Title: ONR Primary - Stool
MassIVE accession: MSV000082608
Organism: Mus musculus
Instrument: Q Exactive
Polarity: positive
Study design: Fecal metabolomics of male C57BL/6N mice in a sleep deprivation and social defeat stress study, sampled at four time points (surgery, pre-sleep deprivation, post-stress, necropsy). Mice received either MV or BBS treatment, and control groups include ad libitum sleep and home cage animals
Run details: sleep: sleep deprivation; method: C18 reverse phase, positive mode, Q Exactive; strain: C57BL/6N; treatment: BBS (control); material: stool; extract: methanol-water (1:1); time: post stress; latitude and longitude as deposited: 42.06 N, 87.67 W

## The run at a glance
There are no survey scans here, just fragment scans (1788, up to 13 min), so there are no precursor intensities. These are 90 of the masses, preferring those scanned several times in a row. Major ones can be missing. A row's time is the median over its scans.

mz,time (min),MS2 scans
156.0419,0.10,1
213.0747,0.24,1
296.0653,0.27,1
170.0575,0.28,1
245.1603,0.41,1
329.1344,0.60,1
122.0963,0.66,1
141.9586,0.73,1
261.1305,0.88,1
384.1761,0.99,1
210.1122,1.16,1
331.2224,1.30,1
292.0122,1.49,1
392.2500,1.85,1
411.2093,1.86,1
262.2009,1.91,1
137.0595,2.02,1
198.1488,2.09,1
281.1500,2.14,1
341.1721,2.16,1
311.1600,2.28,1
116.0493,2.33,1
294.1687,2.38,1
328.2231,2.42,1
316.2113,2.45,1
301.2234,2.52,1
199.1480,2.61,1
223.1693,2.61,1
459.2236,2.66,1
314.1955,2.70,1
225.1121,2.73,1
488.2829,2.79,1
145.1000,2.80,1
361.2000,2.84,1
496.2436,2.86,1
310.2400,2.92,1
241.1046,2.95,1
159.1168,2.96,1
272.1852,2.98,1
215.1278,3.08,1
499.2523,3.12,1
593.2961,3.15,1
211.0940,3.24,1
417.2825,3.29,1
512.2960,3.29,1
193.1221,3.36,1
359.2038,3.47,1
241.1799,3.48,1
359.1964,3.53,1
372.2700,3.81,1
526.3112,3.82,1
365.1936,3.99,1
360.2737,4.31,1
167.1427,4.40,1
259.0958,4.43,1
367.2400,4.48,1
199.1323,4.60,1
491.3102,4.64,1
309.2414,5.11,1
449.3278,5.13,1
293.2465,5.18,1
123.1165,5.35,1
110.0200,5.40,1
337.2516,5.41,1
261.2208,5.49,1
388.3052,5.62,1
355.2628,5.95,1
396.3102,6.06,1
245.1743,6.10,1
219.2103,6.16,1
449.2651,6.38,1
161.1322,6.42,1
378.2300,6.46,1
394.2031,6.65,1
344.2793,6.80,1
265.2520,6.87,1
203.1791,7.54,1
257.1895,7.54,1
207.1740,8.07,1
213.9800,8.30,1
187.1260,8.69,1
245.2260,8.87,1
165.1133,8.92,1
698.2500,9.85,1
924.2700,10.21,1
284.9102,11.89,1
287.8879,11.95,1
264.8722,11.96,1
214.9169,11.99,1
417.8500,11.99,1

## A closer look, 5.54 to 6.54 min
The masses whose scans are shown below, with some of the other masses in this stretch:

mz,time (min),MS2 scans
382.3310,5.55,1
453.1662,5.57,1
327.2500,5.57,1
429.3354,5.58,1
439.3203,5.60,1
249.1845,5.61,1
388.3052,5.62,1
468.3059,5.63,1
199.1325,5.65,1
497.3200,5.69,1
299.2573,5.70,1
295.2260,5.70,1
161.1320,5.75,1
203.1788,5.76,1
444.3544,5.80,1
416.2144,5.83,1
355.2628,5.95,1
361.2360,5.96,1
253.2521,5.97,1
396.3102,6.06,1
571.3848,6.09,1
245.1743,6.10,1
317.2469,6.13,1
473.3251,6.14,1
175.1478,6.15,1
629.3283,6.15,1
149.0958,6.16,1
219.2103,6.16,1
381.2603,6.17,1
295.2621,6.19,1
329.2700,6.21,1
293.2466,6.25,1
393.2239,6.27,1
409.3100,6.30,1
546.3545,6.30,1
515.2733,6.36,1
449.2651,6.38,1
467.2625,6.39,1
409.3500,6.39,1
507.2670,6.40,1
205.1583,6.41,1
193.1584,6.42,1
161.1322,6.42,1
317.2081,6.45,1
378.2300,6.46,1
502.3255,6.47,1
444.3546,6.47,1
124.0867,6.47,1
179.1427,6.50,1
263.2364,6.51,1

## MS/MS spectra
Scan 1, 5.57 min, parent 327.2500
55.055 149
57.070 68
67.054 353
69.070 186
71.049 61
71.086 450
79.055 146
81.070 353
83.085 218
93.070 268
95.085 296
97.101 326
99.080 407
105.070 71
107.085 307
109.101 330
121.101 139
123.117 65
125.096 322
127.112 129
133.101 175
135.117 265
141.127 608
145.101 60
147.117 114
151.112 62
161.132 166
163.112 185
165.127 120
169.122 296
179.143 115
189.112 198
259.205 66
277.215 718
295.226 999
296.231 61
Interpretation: Low-mass fragments fit 109.101 C8H13+, 99.080 C6H11O+, 81.070 C6H9+, 71.086 C5H11+, 67.054 C5H7+.

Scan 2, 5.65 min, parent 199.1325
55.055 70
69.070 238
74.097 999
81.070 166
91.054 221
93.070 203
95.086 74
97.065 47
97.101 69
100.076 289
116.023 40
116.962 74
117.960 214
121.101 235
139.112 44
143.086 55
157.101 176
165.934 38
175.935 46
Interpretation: Composition C11H19O3+; not identified further.

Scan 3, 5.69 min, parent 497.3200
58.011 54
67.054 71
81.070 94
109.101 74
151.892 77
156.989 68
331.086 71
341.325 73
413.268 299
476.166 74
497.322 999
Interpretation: Low-mass fragments fit 109.101 C8H13+, 81.070 C6H9+, 67.054 C5H7+.

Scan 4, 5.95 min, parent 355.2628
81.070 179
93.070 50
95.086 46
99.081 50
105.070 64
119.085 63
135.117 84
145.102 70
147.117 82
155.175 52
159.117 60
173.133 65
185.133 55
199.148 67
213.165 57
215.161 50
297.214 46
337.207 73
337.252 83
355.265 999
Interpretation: Mass differences fit H2O to 337.252. Ion formula probably C24H35O2+. Possibly formed in the source. Confidence 0.85.

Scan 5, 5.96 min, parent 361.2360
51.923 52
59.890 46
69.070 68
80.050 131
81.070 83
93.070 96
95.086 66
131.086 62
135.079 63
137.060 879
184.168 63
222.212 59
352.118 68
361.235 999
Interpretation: Low-mass fragments fit 95.086 C7H11+, 93.070 C7H9+, 81.070 C6H9+, 80.050 C5H6N+, 69.070 C5H9+.

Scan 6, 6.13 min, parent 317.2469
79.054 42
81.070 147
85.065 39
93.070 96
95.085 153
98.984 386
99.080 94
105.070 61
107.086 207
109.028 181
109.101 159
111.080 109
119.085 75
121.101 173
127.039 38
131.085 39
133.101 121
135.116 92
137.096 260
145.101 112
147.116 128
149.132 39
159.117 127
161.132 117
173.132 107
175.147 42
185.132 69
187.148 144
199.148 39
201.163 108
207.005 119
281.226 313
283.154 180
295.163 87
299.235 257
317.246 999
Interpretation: Mass differences fit 2 H2O to 281.226. Ion C21H33O2+, likely [M+H]+ of C21H32O2; structure open. Confidence 0.80. Likely class: Steroids and steroid derivatives.
Structure candidates for C21H32O2 [M+H]+, most likely first:
5beta-pregnan-3,20-dione, CC(=O)C1CCC2C3CCC4CC(=O)CCC4(C)C3CCC12C: 0.30
CC1=C2CC(O)CCC2(C)C2CCC3(C)C(=O)C(C)CC3C2C1: 0.11
CC1=C2CCC3C(CCC4(C)C3CCC4(C)O)C2(C)CCC1=O: 0.05
Aglawone, CC=C1C(=O)CC2C3CCC4CC(O)CCC4(C)C3CCC12C: 0.04
CC(=O)C1(C)CCC2C3CCC4CC(O)CCC45C(CC21C)C35: 0.04
none of these: 0.46

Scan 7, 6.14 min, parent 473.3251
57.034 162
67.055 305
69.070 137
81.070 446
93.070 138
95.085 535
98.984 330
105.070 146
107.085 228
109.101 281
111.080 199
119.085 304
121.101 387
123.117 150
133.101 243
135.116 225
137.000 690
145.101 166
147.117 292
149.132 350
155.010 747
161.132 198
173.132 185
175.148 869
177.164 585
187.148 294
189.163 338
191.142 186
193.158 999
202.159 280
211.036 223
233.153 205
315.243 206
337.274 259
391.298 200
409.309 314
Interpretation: Mass differences fit CH2O2 + H2O to 409.309. Ion C29H45O5+, likely [M+H]+ of C29H44O5; structure open. This scan alone may not settle the call. Confidence 0.90.

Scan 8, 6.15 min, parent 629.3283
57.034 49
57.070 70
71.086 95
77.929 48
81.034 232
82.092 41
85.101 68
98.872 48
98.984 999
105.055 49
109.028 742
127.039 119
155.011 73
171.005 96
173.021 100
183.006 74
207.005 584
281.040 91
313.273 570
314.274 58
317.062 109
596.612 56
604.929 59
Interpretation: Low-mass fragments fit 127.039 C6H7O3+, 109.028 C6H5O2+, 81.034 C5H5O+, 71.086 C5H11+, 57.070 C4H9+. Formula candidates: C28H54O13P+, score 0.79; C33H50NaO10+, score 0.19. If right, neutral C28H53O13P, [M+H]+.

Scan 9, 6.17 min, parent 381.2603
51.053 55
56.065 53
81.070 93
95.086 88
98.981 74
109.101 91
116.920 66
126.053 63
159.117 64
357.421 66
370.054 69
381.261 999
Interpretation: Ion formula probably C20H38NaO5+. This ion alone may not settle the call.

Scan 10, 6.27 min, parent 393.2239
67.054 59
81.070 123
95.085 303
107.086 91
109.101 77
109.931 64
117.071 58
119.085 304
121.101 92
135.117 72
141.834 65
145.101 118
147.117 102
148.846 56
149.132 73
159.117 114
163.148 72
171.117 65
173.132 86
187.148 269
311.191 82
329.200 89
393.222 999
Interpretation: Assigned product ions: 187.148 C14H19+, 119.085 C9H11+, 95.085 C7H11+, 81.070 C6H9+. Ion formula probably C20H34NaO6+. Confidence 0.61.

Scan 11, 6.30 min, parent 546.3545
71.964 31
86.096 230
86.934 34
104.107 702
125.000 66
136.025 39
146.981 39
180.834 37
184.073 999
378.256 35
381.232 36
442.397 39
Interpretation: Tentatively the lipid LPC 20:3 (C28H52NO7P, [M+H]+). Confidence 0.70.

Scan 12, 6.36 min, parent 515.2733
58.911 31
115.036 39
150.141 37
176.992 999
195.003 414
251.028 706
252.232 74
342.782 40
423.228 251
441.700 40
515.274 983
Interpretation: Assigned ions: 251.028 C6H13NaO7P+, 195.003 C3H9NaO6P+, 176.992 C3H7NaO5P+. Ion C24H45NaO8P+, likely [M+Na]+ of C24H45O8P; structure open. Confidence 0.82. Likely class: Glycerophospholipids.

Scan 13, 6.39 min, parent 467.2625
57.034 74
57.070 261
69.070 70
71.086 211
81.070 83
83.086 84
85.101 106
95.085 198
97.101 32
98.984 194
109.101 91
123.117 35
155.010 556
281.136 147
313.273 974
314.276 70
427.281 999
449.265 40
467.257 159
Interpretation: Low-mass fragments fit 109.101 C8H13+, 95.085 C7H11+, 85.101 C6H13+, 71.086 C5H11+, 57.070 C4H9+.

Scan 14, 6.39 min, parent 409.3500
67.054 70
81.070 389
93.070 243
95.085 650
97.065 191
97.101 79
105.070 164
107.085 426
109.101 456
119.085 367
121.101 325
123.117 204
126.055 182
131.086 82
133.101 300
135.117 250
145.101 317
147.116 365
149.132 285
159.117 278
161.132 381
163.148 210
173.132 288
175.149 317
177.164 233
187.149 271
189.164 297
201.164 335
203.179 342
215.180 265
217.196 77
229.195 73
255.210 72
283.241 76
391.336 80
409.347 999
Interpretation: Low-mass fragments fit 161.132 C12H17+, 109.101 C8H13+, 107.085 C8H11+, 95.085 C7H11+, 81.070 C6H9+. Formula candidates: C26H49OS+, score 0.17.

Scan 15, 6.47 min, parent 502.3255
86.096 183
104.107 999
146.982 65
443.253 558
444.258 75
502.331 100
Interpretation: Mass differences fit C3H9N to 443.253. Ion C24H50NNaO6P+, likely [M+Na]+ of C24H50NO6P; structure open. Confidence 1.00. Likely class: Glycerophospholipids.

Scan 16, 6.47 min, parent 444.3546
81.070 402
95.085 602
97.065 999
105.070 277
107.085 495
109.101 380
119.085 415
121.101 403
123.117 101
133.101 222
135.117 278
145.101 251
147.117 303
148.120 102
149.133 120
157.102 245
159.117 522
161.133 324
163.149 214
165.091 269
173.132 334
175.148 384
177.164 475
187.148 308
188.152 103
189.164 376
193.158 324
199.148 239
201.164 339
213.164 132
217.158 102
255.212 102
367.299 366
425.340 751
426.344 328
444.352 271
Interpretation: Ion formula probably C29H47O3+. The selected precursor is its M+1 isotope peak. Confidence 0.88.

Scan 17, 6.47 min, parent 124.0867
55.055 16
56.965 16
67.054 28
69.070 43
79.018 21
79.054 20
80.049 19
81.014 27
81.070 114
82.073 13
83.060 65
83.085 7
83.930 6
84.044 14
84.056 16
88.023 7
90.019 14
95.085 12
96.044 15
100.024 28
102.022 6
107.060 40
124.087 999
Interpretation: Mass differences fit NH3 to 107.060. Peaks explained: 107.060 C6H7N2+, 83.060 C4H7N2+, 69.070 C5H9+, 67.054 C5H7+. Composition C6H10N3+; not identified further.

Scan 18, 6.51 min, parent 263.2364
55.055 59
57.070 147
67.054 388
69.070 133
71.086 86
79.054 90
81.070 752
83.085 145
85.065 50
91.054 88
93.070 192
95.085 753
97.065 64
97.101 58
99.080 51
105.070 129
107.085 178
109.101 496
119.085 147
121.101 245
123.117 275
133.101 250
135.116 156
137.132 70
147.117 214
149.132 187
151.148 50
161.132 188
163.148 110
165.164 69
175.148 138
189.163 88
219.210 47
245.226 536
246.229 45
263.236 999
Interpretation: Mass differences fit H2O to 245.226. Composition C18H31O+; not identified further. Confidence 1.00. Likely class: Fatty Acyls.

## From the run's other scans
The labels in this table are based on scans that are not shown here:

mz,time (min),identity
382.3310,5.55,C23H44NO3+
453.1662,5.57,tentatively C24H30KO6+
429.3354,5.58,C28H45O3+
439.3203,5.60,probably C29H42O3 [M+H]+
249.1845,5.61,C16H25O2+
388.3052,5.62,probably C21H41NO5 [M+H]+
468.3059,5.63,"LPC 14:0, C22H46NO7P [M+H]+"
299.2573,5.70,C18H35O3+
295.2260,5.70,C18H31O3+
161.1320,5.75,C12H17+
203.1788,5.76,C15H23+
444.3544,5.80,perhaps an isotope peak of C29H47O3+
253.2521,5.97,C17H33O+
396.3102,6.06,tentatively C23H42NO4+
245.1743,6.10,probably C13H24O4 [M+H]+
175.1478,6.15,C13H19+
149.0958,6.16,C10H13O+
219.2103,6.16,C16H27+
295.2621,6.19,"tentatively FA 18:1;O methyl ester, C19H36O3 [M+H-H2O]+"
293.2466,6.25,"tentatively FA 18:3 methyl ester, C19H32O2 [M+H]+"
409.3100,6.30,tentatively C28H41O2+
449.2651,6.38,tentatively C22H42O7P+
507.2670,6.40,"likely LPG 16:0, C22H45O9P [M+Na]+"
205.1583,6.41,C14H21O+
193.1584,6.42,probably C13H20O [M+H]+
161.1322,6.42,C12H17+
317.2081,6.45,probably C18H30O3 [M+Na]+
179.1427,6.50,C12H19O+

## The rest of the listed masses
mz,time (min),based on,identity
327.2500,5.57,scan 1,unknown
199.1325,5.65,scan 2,probably C11H19O3+
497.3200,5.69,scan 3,unknown
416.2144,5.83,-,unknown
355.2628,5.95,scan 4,tentatively C24H35O2+
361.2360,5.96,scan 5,unknown
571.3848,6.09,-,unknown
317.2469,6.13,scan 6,probably C21H32O2 [M+H]+
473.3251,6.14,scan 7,probably C29H44O5 [M+H]+
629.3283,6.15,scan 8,unknown
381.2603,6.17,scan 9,tentatively C20H38NaO5+
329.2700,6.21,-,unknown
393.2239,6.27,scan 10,tentatively C20H34NaO6+
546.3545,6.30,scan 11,"tentatively LPC 20:3, C28H52NO7P [M+H]+"
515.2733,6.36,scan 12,probably C24H45O8P [M+Na]+
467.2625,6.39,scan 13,unknown
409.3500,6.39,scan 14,unknown
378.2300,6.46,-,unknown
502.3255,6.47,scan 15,probably C24H50NO6P [M+Na]+
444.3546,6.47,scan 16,perhaps an isotope peak of C29H47O3+
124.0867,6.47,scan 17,probably C6H10N3+
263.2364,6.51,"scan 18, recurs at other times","C18H31O+ (perhaps background, or a peak's tail)"